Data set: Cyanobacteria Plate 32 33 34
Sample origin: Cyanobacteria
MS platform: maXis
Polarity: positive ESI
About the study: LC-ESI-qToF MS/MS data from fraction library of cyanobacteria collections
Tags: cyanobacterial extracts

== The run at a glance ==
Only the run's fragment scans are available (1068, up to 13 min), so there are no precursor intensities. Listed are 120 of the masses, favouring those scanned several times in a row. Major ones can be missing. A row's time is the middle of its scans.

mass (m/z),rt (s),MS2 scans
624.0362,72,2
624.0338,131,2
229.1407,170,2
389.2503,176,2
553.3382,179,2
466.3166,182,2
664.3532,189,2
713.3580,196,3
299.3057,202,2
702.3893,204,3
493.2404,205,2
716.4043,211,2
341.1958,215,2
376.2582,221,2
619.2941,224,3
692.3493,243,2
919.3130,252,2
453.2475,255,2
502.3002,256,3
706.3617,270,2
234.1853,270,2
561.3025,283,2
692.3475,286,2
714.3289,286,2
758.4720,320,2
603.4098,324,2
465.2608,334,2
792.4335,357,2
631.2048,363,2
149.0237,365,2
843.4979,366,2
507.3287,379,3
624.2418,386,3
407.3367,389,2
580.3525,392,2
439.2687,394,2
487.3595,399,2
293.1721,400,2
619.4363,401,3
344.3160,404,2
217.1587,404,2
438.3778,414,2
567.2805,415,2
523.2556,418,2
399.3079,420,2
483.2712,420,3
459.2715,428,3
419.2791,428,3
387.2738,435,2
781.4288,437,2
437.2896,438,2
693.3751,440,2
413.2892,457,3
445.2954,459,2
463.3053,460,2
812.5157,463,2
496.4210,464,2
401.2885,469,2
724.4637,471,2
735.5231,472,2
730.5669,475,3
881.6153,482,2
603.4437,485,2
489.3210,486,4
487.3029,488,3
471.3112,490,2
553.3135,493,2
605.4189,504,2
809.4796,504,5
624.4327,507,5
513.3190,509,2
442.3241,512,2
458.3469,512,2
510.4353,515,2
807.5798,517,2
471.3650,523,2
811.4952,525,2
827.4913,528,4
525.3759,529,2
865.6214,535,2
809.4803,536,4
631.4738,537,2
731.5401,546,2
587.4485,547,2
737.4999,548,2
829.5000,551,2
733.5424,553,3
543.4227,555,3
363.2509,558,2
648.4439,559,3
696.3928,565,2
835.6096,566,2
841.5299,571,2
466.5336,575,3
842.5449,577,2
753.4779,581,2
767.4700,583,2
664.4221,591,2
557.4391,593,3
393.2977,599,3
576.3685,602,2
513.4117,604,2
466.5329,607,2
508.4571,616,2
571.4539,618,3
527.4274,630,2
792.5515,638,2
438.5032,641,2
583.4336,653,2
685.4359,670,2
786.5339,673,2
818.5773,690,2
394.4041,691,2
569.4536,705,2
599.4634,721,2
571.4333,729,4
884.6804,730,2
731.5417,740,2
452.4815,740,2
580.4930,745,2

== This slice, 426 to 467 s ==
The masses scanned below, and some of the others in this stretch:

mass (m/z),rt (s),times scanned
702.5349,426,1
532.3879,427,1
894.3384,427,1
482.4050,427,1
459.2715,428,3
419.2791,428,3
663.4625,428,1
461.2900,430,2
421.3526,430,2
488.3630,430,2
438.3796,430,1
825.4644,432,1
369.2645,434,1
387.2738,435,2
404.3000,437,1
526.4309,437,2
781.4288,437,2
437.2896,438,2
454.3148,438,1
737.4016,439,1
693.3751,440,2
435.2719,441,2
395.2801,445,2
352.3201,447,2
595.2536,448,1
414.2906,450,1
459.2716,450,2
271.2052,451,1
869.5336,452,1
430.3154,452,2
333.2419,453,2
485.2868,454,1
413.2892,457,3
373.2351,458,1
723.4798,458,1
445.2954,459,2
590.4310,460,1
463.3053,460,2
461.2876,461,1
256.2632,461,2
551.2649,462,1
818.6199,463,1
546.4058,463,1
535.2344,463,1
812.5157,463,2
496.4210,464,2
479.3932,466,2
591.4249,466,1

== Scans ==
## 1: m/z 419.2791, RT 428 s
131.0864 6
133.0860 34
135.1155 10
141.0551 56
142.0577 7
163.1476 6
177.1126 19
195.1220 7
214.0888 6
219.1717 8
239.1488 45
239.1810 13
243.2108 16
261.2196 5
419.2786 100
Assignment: Tentative composition C25H39O5+.
Peaks:
131.0864: C10H11+
141.0551: C7H9O3+
163.1476: C12H19+
195.1220: C8H19O5+
243.2108: C18H27+
261.2196: C18H29O+
419.2786: C25H39O5+ (precursor)

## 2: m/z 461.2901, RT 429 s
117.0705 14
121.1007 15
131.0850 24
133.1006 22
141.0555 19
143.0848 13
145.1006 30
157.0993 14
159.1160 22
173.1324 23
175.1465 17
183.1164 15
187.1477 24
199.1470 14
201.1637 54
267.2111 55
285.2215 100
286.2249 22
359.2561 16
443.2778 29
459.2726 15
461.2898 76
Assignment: The ion is C27H41O6+. Class: Glycerolipids.
Peaks:
117.0705: C9H9+
121.1007: C9H13+
131.0850: C10H11+
133.1006: C10H13+
141.0555: C7H9O3+
143.0848: C11H11+
145.1006: C11H13+
159.1160: C12H15+
173.1324: C13H17+
183.1164: C14H15+
187.1477: C14H19+
199.1470: C15H19+
201.1637: C15H21+
267.2111: C20H27+
285.2215: C20H29O+
359.2561: C23H35O3+
443.2778: C27H39O5+
461.2898: C27H41O6+ (precursor)

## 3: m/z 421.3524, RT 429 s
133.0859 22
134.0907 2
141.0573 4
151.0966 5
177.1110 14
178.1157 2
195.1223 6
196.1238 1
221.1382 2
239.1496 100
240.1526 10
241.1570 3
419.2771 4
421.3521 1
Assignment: C23H49O6+; most likely C23H48O6 as [M+H]+. No structure assigned. Class: Organooxygen compounds.
Peaks:
151.0966: C6H15O4+
195.1223: C8H19O5+
239.1496: C10H23O6+
421.3521: C23H49O6+ (precursor)
Possible structures for C23H48O6 [M+H]+ (probability):
2-[2-[2-[2-(2-tridecoxyethoxy)ethoxy]ethoxy]ethoxy]ethanol, CCCCCCCCCCCCCOCCOCCOCCOCCOCCO, p=0.46
CC(C)CC(C)CC(C)CC(C)COCCOCCOCCOCCOCCO, p=0.04
CC(C)CC(C)CCCC(C)CCOCCOCCOCCOCCOCCO, p=0.03
none of these, p=0.47

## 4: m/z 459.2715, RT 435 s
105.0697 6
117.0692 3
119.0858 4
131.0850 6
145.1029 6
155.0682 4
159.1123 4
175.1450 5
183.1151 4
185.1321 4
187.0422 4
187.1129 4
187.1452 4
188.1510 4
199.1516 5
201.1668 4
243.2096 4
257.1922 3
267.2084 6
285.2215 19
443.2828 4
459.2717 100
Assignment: C25H40NaO6+; most likely C25H40O6 as [M+Na]+. No structure assigned. Another ion of the same compound would help confirm this.
Peaks:
105.0697: C8H9+
117.0692: C9H9+
119.0858: C9H11+
131.0850: C10H11+
155.0682: C6H12NaO3+
185.1321: C14H17+
187.1129: C13H15O+
285.2215: C20H29O+
459.2717: C25H40NaO6+ (precursor)

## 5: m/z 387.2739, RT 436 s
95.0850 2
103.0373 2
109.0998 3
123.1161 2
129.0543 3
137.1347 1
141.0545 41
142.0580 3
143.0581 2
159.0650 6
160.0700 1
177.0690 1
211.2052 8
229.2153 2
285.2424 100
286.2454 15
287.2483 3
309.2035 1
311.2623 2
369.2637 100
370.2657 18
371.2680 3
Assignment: Tentative composition C21H39O6+.
Peaks:
141.0545: C7H9O3+
159.0650: C7H11O4+
211.2052: C14H27O+
285.2424: C17H33O3+
369.2637: C21H37O5+

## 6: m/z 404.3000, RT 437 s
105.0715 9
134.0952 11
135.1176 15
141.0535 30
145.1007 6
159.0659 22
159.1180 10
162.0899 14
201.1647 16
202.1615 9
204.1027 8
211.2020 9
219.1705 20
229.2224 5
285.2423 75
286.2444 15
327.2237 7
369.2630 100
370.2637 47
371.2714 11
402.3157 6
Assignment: Tentative composition C21H42NO6+. Another ion of the same compound would help confirm this.
Peaks:
135.1176: C10H15+
141.0535: C7H9O3+
145.1007: C11H13+
159.0659: C7H11O4+
201.1647: C15H21+
204.1027: C12H14NO2+
285.2423: C17H33O3+
369.2630: C21H37O5+

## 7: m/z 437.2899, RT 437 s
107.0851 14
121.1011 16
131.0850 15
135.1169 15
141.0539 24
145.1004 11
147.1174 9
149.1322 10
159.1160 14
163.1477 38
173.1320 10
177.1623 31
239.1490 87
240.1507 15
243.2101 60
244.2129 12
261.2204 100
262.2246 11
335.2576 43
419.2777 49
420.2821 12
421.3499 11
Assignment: The ion is C25H41O6+. Class: Glycerolipids.
Peaks:
107.0851: C8H11+
121.1011: C9H13+
131.0850: C10H11+
135.1169: C10H15+
141.0539: C7H9O3+
145.1004: C11H13+
147.1174: C11H15+
149.1322: C11H17+
159.1160: C12H15+
163.1477: C12H19+
173.1320: C13H17+
239.1490: C10H23O6+
243.2101: C18H27+
261.2204: C18H29O+
335.2576: C21H35O3+
419.2777: C25H39O5+

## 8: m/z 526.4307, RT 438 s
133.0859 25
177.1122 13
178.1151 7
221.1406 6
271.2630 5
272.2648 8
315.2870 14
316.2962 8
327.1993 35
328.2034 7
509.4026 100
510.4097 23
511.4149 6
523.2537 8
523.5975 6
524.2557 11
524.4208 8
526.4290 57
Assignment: C27H60NO8+; most likely C27H56O8 as [M+NH4]+. No structure assigned. Class: Organooxygen compounds.
Peaks:
271.2630: C17H35O2+
327.1993: C14H31O8+
509.4026: C27H57O8+
526.4290: C27H60NO8+ (precursor)
Possible structures for C27H56O8 [M+NH4]+ (probability):
CCCCCCCCCCCCCOCCOCCOCCOCCOCCOCCOCCO, p=0.11
CC(C)CCCCCCCCCCOCCOCCOCCOCCOCCOCCOCCO, p=0.11
none of these, p=0.78

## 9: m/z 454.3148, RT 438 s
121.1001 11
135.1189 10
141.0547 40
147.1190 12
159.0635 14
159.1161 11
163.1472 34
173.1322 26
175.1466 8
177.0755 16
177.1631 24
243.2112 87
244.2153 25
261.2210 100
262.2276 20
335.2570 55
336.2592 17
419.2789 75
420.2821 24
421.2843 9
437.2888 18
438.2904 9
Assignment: Precursor loses NH3 to 437.2888, H2O + NH3 to 419.2789. Fragments with one fitting formula: 173.1322 C13H17+, 159.1161 C12H15+. Formula: undetermined. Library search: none.

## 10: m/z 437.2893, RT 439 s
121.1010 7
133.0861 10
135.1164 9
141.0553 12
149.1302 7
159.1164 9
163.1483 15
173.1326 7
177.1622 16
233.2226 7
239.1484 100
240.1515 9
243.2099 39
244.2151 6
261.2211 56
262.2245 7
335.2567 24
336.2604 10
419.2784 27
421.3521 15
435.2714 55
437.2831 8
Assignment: C25H41O6+; most likely C25H40O6 as [M+H]+. No structure assigned. Class: Glycerolipids.
Peaks:
121.1010: C9H13+
135.1164: C10H15+
141.0553: C7H9O3+
159.1164: C12H15+
163.1483: C12H19+
173.1326: C13H17+
239.1484: C10H23O6+
243.2099: C18H27+
261.2211: C18H29O+
335.2567: C21H35O3+
419.2784: C25H39O5+

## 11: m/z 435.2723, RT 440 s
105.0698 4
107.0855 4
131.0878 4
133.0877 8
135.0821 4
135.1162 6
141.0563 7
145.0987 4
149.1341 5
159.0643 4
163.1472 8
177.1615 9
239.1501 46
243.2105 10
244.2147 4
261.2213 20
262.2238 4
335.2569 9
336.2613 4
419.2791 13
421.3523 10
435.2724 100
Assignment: Fragments with one fitting formula: 135.1162 C10H15+, 107.0855 C8H11+, 105.0698 C8H9+. Formula: undetermined. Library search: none.

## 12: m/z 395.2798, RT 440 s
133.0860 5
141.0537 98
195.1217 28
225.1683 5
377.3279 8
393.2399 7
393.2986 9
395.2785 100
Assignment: Tentative composition C23H39O5+.
Peaks:
141.0537: C7H9O3+
195.1217: C8H19O5+
395.2785: C23H39O5+ (precursor)

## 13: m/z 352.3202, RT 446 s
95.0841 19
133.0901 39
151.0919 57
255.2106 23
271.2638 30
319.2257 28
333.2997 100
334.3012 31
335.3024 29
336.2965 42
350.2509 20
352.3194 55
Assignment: The ion is C22H42NO2+. A better scan would help confirm this.

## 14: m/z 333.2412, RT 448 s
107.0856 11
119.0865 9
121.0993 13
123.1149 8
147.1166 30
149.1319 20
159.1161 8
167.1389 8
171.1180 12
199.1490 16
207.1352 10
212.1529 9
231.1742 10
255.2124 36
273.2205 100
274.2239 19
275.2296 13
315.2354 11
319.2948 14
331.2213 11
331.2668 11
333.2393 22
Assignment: Tentative composition C21H33O3+.
Peaks:
107.0856: C8H11+
119.0865: C9H11+
147.1166: C11H15+
149.1319: C11H17+
159.1161: C12H15+
199.1490: C15H19+
231.1742: C16H23O+
273.2205: C19H29O+
333.2393: C21H33O3+ (precursor)

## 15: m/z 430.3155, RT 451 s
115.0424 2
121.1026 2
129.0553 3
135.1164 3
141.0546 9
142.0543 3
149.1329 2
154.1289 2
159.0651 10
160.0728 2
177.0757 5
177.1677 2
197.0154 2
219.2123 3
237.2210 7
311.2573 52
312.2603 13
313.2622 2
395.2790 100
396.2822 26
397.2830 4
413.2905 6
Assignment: Tentative composition C23H44NO6+. Another ion of the same compound would help confirm this.
Peaks:
141.0546: C7H9O3+
159.0651: C7H11O4+
177.0757: C7H13O5+
237.2210: C16H29O+
311.2573: C19H35O3+
395.2790: C23H39O5+
413.2905: C23H41O6+

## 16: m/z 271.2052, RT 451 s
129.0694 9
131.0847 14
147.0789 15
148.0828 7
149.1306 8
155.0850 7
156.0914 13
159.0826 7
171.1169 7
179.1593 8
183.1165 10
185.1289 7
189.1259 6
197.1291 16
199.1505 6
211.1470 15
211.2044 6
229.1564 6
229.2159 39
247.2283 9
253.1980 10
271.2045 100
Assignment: Tentative composition C19H27O+.

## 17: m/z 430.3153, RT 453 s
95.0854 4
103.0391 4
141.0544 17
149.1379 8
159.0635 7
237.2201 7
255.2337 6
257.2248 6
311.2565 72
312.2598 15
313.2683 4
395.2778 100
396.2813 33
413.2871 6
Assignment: Precursor loses H2O + NH3 to 395.2778. Formula: undetermined. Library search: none.

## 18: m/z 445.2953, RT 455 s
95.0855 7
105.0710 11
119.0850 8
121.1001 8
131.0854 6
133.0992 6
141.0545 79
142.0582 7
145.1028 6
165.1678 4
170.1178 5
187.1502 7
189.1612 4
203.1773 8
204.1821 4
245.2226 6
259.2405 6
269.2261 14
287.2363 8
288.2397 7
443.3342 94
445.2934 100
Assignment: The ion is C27H41O5+. Another ion of the same compound would help confirm this.

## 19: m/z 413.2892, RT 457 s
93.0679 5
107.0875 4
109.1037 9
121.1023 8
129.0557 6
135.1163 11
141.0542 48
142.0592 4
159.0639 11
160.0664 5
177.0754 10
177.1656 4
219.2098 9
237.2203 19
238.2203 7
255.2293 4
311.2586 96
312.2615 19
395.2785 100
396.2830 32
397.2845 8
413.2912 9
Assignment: Tentative composition C23H41O6+.
Peaks:
135.1163: C10H15+
141.0542: C7H9O3+
177.0754: C7H13O5+
219.2098: C16H27+
237.2203: C16H29O+
311.2586: C19H35O3+
395.2785: C23H39O5+
413.2912: C23H41O6+ (precursor)

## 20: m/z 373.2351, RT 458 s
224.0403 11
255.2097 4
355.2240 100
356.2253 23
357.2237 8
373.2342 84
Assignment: The ion is C21H34NaO4+.
Peaks:
355.2240: C21H32NaO3+
373.2342: C21H34NaO4+ (precursor)
Possible structures for C21H34O4 [M+Na]+ (probability):
5-trans U-46619, CCCCCC(O)C=CC1C2CC(CO2)C1CC=CCCCC(=O)O, p=0.09
Carboprostacyclin, CCCCCC(O)C=CC1C(O)CC2CC(=CCCCC(=O)O)CC21, p=0.06
Isocarbacyclin, CCCCCC(O)C=CC1C(O)CC2C=C(CCCCC(=O)O)CC21, p=0.03
none of these, p=0.82

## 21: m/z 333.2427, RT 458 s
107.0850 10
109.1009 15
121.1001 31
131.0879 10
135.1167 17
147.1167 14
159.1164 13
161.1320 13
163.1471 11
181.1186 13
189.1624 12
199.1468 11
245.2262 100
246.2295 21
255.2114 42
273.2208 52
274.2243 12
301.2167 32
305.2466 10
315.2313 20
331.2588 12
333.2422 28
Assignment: The ion is C21H33O3+. Class: Prenol lipids.
Peaks:
107.0850: C8H11+
109.1009: C8H13+
121.1001: C9H13+
135.1167: C10H15+
147.1167: C11H15+
159.1164: C12H15+
161.1320: C12H17+
163.1471: C12H19+
189.1624: C14H21+
199.1468: C15H19+
245.2262: C18H29+
255.2114: C19H27+
273.2208: C19H29O+
301.2167: C20H29O2+
305.2466: C20H33O2+
315.2313: C21H31O2+
333.2422: C21H33O3+ (precursor)
Possible structures for C21H32O3 [M+H]+ (probability):
Isosteviol, methyl ester, COC(=O)C1(C)CCCC2(C)C3CCC4(C)CC3(CCC12)CC4=O, p=0.08
C=CC1(C)CCC2(CCC3C(C)(C(=O)OC)CCCC3(C)C2=O)C1, p=0.06
C=C1C2CCC3(CCC4C(C)(C(=O)OC)CCCC4(C)C3C2)C1O, p=0.03
C=CC1(C)CC23CCC4C(C)(C(=O)OC)CCCC4(C)C2CC1O3, p=0.03
none of these, p=0.80

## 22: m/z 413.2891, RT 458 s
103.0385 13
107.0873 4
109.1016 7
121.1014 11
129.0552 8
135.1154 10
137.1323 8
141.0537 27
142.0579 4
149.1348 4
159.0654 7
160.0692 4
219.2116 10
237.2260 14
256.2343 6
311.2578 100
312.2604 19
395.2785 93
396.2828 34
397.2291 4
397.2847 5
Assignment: Tentative composition C23H41O6+.
Peaks:
103.0385: C4H7O3+
109.1016: C8H13+
121.1014: C9H13+
129.0552: C6H9O3+
137.1323: C10H17+
141.0537: C7H9O3+
159.0654: C7H11O4+
219.2116: C16H27+
311.2578: C19H35O3+
395.2785: C23H39O5+

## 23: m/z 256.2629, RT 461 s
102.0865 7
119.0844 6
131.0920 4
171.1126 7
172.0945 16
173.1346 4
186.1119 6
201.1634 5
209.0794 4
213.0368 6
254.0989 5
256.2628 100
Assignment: Tentative composition C16H34NO+. A better scan would help confirm this.

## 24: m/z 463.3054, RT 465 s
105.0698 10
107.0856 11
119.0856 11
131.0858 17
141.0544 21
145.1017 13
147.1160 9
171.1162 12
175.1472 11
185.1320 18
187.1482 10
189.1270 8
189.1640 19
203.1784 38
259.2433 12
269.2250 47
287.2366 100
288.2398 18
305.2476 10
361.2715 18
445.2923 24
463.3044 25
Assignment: The ion is C27H43O6+. Class: Glycerolipids.
Peaks:
105.0698: C8H9+
107.0856: C8H11+
119.0856: C9H11+
131.0858: C10H11+
141.0544: C7H9O3+
145.1017: C11H13+
147.1160: C11H15+
171.1162: C13H15+
175.1472: C13H19+
185.1320: C14H17+
187.1482: C14H19+
189.1270: C13H17O+
189.1640: C14H21+
203.1784: C15H23+
259.2433: C19H31+
269.2250: C20H29+
287.2366: C20H31O+
305.2476: C20H33O2+
361.2715: C23H37O3+
445.2923: C27H41O5+
463.3044: C27H43O6+ (precursor)

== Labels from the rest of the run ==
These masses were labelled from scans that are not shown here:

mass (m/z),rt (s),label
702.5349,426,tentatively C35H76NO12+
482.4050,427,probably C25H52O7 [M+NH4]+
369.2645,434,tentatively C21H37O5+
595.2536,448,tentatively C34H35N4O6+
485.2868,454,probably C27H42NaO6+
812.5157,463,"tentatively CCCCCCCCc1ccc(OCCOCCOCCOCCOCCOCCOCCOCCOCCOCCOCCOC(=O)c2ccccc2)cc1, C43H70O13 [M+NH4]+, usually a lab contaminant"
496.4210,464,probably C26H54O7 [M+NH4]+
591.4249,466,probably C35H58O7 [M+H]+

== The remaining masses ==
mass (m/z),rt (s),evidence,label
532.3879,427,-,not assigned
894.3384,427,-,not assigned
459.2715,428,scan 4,probably C25H40O6 [M+Na]+
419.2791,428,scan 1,tentatively C25H39O5+
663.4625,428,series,"likely an ethoxylated polymer, in a series with steps of C2H4O"
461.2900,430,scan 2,C27H41O6+
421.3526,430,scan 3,probably C23H48O6 [M+H]+
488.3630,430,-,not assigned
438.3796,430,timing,probably [M+NH4]+ of the molecule that gives 421.3526 (C23H48O6)
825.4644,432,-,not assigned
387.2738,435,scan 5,tentatively C21H39O6+
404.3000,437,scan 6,tentatively C21H42NO6+
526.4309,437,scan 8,probably C27H56O8 [M+NH4]+
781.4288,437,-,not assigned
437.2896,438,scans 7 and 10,probably C25H40O6 [M+H]+
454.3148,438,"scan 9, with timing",probably [M+NH4]+ of the molecule that gives 437.2896 (C25H40O6)
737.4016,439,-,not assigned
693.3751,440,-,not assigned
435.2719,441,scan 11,not assigned
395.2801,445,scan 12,tentatively C23H39O5+
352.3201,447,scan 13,probably C22H42NO2+
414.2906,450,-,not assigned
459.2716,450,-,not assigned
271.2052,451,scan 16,tentatively C19H27O+
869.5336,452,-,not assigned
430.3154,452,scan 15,tentatively C23H44NO6+
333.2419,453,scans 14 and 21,tentatively C21H33O3+
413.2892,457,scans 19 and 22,tentatively C23H41O6+
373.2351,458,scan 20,C21H34NaO4+
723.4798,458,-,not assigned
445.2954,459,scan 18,probably C27H41O5+
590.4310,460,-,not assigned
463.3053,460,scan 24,C27H43O6+
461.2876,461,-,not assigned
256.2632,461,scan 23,tentatively C16H34NO+
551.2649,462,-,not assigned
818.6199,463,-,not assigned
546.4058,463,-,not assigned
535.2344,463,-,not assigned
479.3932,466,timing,probably [M+H]+ of the molecule that gives 496.4210 (C26H54O7)

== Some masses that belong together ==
- At 430 s, 2 masses probably come from one molecule, C23H48O6: 421.3526 [M+H]+ and 438.3796 [M+NH4]+.
- At 438 s, 2 masses probably come from one molecule, C25H40O6: 437.2896 [M+H]+ and 454.3148 [M+NH4]+.
- At 464 s, 2 masses probably come from one molecule, C26H54O7: 496.4210 [M+NH4]+ and 479.3932 [M+H]+.